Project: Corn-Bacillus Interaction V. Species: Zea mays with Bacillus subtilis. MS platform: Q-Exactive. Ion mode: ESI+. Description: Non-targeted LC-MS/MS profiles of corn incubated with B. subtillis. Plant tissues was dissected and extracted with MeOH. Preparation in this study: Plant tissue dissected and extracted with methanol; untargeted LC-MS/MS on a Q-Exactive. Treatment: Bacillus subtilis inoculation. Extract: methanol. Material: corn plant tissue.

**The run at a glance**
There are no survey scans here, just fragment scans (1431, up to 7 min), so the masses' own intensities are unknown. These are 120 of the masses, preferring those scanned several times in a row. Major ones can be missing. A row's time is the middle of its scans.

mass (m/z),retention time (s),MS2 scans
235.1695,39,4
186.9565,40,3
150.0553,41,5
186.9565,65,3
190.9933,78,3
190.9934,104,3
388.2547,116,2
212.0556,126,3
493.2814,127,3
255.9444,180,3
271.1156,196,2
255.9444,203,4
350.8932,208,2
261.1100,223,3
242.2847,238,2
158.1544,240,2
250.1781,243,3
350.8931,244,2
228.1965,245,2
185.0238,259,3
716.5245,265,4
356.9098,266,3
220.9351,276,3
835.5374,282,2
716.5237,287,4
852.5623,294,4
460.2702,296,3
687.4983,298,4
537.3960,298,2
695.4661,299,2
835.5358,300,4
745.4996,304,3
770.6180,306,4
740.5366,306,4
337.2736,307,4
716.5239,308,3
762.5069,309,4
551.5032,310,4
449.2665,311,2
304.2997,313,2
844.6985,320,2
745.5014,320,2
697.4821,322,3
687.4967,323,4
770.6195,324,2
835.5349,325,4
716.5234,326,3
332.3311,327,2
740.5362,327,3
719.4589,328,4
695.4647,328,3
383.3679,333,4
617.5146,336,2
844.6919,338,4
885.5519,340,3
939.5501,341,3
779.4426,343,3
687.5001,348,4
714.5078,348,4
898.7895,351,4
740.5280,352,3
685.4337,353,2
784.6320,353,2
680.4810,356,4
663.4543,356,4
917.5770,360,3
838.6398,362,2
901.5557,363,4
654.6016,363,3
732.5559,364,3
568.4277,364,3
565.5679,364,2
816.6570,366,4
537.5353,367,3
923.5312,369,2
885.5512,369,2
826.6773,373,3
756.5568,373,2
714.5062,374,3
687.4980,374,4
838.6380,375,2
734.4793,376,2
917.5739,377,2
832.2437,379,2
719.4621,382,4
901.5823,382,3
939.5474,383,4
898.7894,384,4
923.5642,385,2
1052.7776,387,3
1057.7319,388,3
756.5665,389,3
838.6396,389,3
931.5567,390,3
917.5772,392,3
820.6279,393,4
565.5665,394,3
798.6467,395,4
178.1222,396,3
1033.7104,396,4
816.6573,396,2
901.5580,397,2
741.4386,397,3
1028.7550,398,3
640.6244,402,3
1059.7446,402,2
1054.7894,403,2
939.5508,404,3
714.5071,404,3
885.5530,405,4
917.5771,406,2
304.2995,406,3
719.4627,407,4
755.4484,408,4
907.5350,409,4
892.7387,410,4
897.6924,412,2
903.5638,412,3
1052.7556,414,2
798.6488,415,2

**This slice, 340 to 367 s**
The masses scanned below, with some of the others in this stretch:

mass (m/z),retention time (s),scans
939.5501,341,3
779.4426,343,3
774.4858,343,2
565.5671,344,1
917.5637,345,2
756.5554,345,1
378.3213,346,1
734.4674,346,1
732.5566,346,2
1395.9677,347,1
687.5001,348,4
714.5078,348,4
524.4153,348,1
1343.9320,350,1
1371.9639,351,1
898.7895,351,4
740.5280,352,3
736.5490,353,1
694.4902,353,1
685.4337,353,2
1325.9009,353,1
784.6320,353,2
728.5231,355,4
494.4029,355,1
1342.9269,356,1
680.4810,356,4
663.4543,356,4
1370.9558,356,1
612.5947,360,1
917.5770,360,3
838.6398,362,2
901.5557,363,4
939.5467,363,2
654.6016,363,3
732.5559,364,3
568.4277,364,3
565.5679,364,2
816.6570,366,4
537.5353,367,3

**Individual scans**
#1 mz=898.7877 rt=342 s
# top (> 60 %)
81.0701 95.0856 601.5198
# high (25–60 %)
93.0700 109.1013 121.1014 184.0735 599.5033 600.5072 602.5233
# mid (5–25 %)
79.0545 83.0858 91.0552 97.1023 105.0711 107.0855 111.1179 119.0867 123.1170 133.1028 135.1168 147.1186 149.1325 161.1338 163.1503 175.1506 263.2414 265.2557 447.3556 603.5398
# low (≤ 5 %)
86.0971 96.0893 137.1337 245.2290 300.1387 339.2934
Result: Level 3: TG 54:5 | C57H100O6 | [M+NH4]+.
Peak assignments: 601.5198 C39H69O4+; 599.5033 C39H67O4+; 149.1325 C11H17+; 135.1168 C10H15+; 123.1170 C9H15+; 121.1014 C9H13+; 109.1013 C8H13+; 107.0855 C8H11+; 95.0856 C7H11+; 93.0700 C7H9+; 91.0552 C7H7+; 83.0858 C6H11+; 81.0701 C6H9+; 79.0545 C6H7+

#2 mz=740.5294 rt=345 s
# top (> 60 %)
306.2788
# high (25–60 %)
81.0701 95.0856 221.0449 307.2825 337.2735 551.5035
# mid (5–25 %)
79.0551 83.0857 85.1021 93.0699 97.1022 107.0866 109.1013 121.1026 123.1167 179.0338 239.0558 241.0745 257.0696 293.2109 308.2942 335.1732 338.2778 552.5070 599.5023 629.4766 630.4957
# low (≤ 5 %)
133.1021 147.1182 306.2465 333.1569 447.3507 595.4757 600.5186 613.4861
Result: Low-mass fragments fit 123.1167 C9H15+, 109.1013 C8H13+, 95.0856 C7H11+, 93.0699 C7H9+, 85.1021 C6H13+, 83.0857 C6H11+, 81.0701 C6H9+, 79.0551 C6H7+. Formula: undetermined. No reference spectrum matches.

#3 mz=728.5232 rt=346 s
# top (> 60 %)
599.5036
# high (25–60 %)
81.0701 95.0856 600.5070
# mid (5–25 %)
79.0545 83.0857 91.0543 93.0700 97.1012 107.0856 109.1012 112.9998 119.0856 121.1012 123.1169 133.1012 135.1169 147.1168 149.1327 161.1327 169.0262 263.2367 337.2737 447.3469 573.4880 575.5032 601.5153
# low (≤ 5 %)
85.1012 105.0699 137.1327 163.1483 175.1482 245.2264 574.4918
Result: Best ion formula, uncertain: C40H75NO8P+. Estimated probability 0.79.
Peak assignments: 599.5036 C39H67O4+; 575.5032 C37H67O4+; 573.4880 C37H65O4+; 447.3469 C28H47O4+; 337.2737 C21H37O3+; 263.2367 C18H31O+; 175.1482 C13H19+; 169.0262 C4H10O5P+; 163.1483 C12H19+; 161.1327 C12H17+; 149.1327 C11H17+; 147.1168 C11H15+; 137.1327 C10H17+; 135.1169 C10H15+; 133.1012 C10H13+; 123.1169 C9H15+; 121.1012 C9H13+; 119.0856 C9H11+; 112.9998 CH6O4P+; 109.1012 C8H13+; 107.0856 C8H11+; 105.0699 C8H9+; 97.1012 C7H13+; 95.0856 C7H11+; 93.0700 C7H9+; 91.0543 C7H7+; 83.0857 C6H11+; 81.0701 C6H9+; 79.0545 C6H7+

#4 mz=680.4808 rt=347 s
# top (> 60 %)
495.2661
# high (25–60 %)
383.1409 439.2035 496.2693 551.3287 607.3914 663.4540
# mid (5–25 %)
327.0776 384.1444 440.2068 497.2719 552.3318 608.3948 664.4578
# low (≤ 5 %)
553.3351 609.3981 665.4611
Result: Likely Tris(2,4-di-tert-butylphenyl)phosphate, CC(C)(C)c1ccc(OP(=O)(Oc2ccc(C(C)(C)C)cc2C(C)(C)C)Oc2ccc(C(C)(C)C)cc2C(C)(C)C)c(C(C)(C)C)c1 (C42H63O4P, [M+NH4]+). Estimated probability 0.86.
Peak assignments: 664.4578 C42H65O4P+•; 663.4540 C42H64O4P+ (loss of NH3); 607.3914 C38H56O4P+ (loss of C4H11N); 551.3287 C34H48O4P+; 495.2661 C30H40O4P+; 439.2035 C26H32O4P+; 383.1409 C22H24O4P+; 327.0776 C18H16O4P+
Ranked candidates for C42H63O4P [M+NH4]+: Tris(2,4-di-tert-butylphenyl)phosphate, CC(C)(C)c1ccc(OP(=O)(Oc2ccc(C(C)(C)C)cc2C(C)(C)C)Oc2ccc(C(C)(C)C)cc2C(C)(C)C)c(C(C)(C)C)c1 (86%); not listed (14%)

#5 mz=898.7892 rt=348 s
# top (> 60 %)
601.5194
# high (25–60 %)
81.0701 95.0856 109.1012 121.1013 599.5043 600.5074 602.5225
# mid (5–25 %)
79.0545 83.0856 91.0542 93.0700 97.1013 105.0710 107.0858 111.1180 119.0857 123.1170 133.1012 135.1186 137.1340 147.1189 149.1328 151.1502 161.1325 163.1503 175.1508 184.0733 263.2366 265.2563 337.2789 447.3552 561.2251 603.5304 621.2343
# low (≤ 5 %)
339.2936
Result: Level 3: TG 54:5 | C57H100O6 | [M+NH4]+. Sum composition; the individual chains are not resolved.
Peak assignments: 601.5194 C39H69O4+; 599.5043 C39H67O4+; 263.2366 C18H31O+; 161.1325 C12H17+; 149.1328 C11H17+; 133.1012 C10H13+; 123.1170 C9H15+; 121.1013 C9H13+; 119.0857 C9H11+; 109.1012 C8H13+; 107.0858 C8H11+; 97.1013 C7H13+; 95.0856 C7H11+; 93.0700 C7H9+; 91.0542 C7H7+; 83.0856 C6H11+; 81.0701 C6H9+; 79.0545 C6H7+

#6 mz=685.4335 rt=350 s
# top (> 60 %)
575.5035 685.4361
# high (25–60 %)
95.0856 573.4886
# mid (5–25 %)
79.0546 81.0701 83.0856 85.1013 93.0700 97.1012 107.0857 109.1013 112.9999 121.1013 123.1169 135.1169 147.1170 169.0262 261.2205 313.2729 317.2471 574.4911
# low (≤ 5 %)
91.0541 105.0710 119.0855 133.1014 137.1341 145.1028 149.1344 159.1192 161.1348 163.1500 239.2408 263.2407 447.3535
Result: Elutes with scan 4, and the two masses fit one molecule, C42H63O4P, as [M+NH4]+ there and [M+Na]+ here. That would make the ion C42H63NaO4P+.

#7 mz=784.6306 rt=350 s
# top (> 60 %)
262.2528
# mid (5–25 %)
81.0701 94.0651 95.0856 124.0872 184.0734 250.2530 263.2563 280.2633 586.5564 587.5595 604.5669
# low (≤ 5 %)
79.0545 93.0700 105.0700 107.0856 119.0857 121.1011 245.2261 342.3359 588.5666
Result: Low-mass fragments fit 95.0856 C7H11+, 94.0651 C6H8N+, 81.0701 C6H9+. Formula: undetermined. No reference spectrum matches.

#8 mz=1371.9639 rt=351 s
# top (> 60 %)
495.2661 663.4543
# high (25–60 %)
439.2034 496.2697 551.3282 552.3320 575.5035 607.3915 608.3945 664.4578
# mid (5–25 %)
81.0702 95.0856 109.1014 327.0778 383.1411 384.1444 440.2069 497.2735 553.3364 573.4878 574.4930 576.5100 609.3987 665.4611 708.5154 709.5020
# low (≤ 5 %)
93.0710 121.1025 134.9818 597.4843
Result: Low-mass fragments fit 109.1014 C8H13+, 95.0856 C7H11+, 81.0702 C6H9+. Formula: undetermined. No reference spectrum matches.

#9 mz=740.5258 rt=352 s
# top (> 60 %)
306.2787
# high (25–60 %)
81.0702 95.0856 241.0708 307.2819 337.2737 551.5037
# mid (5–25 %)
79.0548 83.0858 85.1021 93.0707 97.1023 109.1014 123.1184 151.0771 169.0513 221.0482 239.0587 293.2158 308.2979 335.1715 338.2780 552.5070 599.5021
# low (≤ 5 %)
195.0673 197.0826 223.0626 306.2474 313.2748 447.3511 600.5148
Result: Tentatively LNAPE 18:2/N-18:2, CCCCCC=CCC=CCCCCCCCC(=O)NCCOP(=O)(O)OCC(O)COC(=O)CCCCCCCC=CCC=CCCCCC or a related isomer (C41H74NO8P, [M+H]+). Estimated probability 0.58.
Peak assignments: 599.5021 C39H67O4+; 551.5037 C35H67O4+; 337.2737 C21H37O3+; 306.2787 C20H36NO+; 109.1014 C8H13+; 95.0856 C7H11+; 93.0707 C7H9+; 85.1021 C6H13+; 83.0858 C6H11+; 81.0702 C6H9+; 79.0548 C6H7+
Ranked candidates for C41H74NO8P [M+H]+: LNAPE 18:2/N-18:2, CCCCCC=CCC=CCCCCCCCC(=O)NCCOP(=O)(O)OCC(O)COC(=O)CCCCCCCC=CCC=CCCCCC (22%); CCCCCC=CCC=CCCCCCCCC(=O)NCCOP(=O)(O)OCC(O)COC(=O)CCCCCCCC=CC=CCCCCCC (11%); not listed (67%)

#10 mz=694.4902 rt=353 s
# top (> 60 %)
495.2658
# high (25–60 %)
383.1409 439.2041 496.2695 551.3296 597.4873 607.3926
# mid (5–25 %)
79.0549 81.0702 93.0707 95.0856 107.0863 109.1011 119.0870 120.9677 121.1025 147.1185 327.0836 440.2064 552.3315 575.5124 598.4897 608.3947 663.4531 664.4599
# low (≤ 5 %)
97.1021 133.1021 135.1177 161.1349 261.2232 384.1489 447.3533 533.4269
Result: Low-mass fragments fit 109.1011 C8H13+, 107.0863 C8H11+, 95.0856 C7H11+, 93.0707 C7H9+, 81.0702 C6H9+, 79.0549 C6H7+. Formula: undetermined. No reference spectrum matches.

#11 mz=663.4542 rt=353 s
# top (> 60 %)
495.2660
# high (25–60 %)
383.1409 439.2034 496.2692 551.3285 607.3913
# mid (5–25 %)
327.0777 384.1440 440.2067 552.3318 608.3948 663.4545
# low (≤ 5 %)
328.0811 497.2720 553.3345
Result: Appears at about the same time as scan 4, and the two masses fit one molecule, C42H63O4P, as [M+NH4]+ there and [M+H]+ here. C42H63O4P, seen as [M+H]+. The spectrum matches Tris(2,4-di-tert-butylphenyl)phosphate, CC(C)(C)c1ccc(OP(=O)(Oc2ccc(C(C)(C)C)cc2C(C)(C)C)Oc2ccc(C(C)(C)C)cc2C(C)(C)C)c(C(C)(C)C)c1 (MSI level 2). A positional isomer or stereoisomer could give the same spectrum.
Peak assignments: 663.4545 C42H64O4P+ (precursor); 607.3913 C38H56O4P+ (loss of C4H8); 551.3285 C34H48O4P+; 495.2660 C30H40O4P+; 439.2034 C26H32O4P+; 383.1409 C22H24O4P+; 327.0777 C18H16O4P+

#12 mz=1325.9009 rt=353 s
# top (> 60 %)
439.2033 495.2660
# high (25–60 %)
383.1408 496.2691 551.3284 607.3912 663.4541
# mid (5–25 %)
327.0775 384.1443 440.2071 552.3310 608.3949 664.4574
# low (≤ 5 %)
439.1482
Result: Elutes with scan 4, and the two masses fit one molecule, C42H63O4P, as [M+NH4]+ there and [2M+H]+ here. The ion is then C84H127O8P2+.

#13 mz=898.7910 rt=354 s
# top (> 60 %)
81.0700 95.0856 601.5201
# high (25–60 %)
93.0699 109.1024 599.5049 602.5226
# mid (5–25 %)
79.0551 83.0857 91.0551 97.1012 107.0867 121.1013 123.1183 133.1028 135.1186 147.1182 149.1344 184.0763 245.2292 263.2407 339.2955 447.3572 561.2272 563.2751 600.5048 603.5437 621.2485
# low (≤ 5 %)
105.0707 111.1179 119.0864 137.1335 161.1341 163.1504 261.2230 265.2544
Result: Lipid: TG 54:5 (C57H100O6, [M+NH4]+).
Peak assignments: 601.5201 C39H69O4+; 599.5049 C39H67O4+; 261.2230 C18H29O+; 137.1335 C10H17+; 121.1013 C9H13+; 119.0864 C9H11+; 105.0707 C8H9+; 97.1012 C7H13+; 95.0856 C7H11+; 93.0699 C7H9+; 91.0551 C7H7+; 83.0857 C6H11+; 81.0700 C6H9+; 79.0551 C6H7+

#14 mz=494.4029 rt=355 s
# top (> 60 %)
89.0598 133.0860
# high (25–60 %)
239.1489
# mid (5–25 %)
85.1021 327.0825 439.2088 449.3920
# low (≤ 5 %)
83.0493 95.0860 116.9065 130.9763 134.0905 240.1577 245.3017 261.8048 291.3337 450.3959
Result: Ion C26H56NO7+, likely [M+NH4]+ of C26H52O7; structure open. Estimated probability 0.93.
Peak assignments: 239.1489 C10H23O6+; 95.0860 C7H11+; 85.1021 C6H13+

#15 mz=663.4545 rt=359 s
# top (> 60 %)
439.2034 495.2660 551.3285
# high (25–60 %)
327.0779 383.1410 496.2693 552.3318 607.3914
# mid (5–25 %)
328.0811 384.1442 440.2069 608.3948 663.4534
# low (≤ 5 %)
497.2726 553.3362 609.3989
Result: Comes out with scan 4, and together they fit one molecule, C42H63O4P, as [M+NH4]+ there and [M+H]+ here. [M+H]+, C42H63O4P, CC(C)(C)c1ccc(OP(=O)(Oc2ccc(C(C)(C)C)cc2C(C)(C)C)Oc2ccc(C(C)(C)C)cc2C(C)(C)C)c(C(C)(C)C)c1, Tris(2,4-di-tert-butylphenyl)phosphate [level 2].
Peak assignments: 663.4534 C42H64O4P+ (precursor); 607.3914 C38H56O4P+ (loss of C4H8); 551.3285 C34H48O4P+; 495.2660 C30H40O4P+; 439.2034 C26H32O4P+; 383.1410 C22H24O4P+; 327.0779 C18H16O4P+

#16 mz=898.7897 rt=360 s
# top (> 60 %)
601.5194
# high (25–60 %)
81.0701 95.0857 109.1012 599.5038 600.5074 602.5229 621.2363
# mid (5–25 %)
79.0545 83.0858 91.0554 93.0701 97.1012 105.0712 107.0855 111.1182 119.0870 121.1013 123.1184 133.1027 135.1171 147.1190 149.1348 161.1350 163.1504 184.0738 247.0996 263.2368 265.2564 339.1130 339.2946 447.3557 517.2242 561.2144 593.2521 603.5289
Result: [M+NH4]+ of TG 54:5, C57H100O6 (rule-based lipid annotation).
Peak assignments: 601.5194 C39H69O4+; 599.5038 C39H67O4+; 263.2368 C18H31O+; 135.1171 C10H15+; 121.1013 C9H13+; 109.1012 C8H13+; 107.0855 C8H11+; 97.1012 C7H13+; 95.0857 C7H11+; 93.0701 C7H9+; 83.0858 C6H11+; 81.0701 C6H9+; 79.0545 C6H7+

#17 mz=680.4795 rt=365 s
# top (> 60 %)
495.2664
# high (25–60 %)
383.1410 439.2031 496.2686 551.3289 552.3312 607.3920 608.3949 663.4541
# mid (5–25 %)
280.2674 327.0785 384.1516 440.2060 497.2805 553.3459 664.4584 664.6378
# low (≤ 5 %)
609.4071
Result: Likely Tris(2,4-di-tert-butylphenyl)phosphate, CC(C)(C)c1ccc(OP(=O)(Oc2ccc(C(C)(C)C)cc2C(C)(C)C)Oc2ccc(C(C)(C)C)cc2C(C)(C)C)c(C(C)(C)C)c1 (C42H63O4P, [M+NH4]+). Estimated probability 0.85.
Peak assignments: 664.4584 C42H65O4P+•; 663.4541 C42H64O4P+ (loss of NH3); 607.3920 C38H56O4P+ (loss of C4H11N); 553.3459 C34H50O4P+; 551.3289 C34H48O4P+; 497.2805 C30H42O4P+; 495.2664 C30H40O4P+; 439.2031 C26H32O4P+; 383.1410 C22H24O4P+; 327.0785 C18H16O4P+
Ranked candidates for C42H63O4P [M+NH4]+: Tris(2,4-di-tert-butylphenyl)phosphate, CC(C)(C)c1ccc(OP(=O)(Oc2ccc(C(C)(C)C)cc2C(C)(C)C)Oc2ccc(C(C)(C)C)cc2C(C)(C)C)c(C(C)(C)C)c1 (85%); not listed (15%)

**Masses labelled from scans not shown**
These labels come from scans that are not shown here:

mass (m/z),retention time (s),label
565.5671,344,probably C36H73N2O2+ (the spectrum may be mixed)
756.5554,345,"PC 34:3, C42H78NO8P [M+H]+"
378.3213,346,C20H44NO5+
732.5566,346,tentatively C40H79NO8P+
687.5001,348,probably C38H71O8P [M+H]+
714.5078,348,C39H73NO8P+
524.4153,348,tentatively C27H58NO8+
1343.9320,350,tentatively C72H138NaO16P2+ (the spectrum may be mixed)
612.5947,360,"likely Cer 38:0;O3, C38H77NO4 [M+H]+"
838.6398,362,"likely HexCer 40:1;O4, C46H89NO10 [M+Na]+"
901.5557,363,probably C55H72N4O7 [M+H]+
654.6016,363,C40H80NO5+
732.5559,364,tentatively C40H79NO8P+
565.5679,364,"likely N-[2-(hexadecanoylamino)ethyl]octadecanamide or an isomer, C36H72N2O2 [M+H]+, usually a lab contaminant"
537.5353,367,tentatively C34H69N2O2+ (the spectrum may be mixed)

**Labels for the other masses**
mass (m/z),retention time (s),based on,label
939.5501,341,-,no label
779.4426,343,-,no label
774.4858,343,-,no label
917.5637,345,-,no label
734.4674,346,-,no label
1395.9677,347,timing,probably [2M+Na]+ of the molecule that gives 687.5001 (C38H71O8P)
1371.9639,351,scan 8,no label
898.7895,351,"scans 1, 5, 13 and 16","TG 54:5, C57H100O6 [M+NH4]+"
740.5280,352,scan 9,"tentatively LNAPE 18:2/N-18:2 or an isomer, C41H74NO8P [M+H]+"
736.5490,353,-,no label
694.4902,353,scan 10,no label
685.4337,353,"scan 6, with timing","probably [M+Na]+ of the molecule that gives 663.4543 (putatively Tris(2,4-di-tert-butylphenyl)phosphate), usually a lab contaminant"
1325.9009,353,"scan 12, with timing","probably [2M+H]+ of the molecule that gives 663.4543 (putatively Tris(2,4-di-tert-butylphenyl)phosphate), usually a lab contaminant"
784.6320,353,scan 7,no label
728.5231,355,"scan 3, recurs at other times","tentatively C40H75NO8P+ (perhaps background, or a peak's tail)"
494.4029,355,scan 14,probably C26H52O7 [M+NH4]+
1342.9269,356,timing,"probably [2M+NH4]+ of the molecule that gives 663.4543 (putatively Tris(2,4-di-tert-butylphenyl)phosphate), usually a lab contaminant"
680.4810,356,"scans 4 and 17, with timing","probably [M+NH4]+ of the molecule that gives 663.4543 (putatively Tris(2,4-di-tert-butylphenyl)phosphate), usually a lab contaminant"
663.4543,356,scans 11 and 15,"putatively Tris(2,4-di-tert-butylphenyl)phosphate, C42H63O4P [M+H]+, usually a lab contaminant"
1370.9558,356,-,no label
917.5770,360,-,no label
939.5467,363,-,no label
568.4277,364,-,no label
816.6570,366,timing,probably [M+H]+ of the molecule that gives 838.6398 (likely HexCer 40:1;O4)

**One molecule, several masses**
- At 348 s, 2 masses probably come from one molecule, C38H71O8P: 687.5001 [M+H]+ and 1395.9677 [2M+Na]+.
- At 356 s, 5 masses probably come from one molecule, putatively Tris(2,4-di-tert-butylphenyl)phosphate (C42H63O4P), usually a lab contaminant: 663.4543 [M+H]+, 685.4337 [M+Na]+, 680.4810 [M+NH4]+, 1325.9009 [2M+H]+ and 1342.9269 [2M+NH4]+.
- At 362 s, 2 masses probably come from one molecule, likely HexCer 40:1;O4 (C46H89NO10): 838.6398 [M+Na]+ and 816.6570 [M+H]+.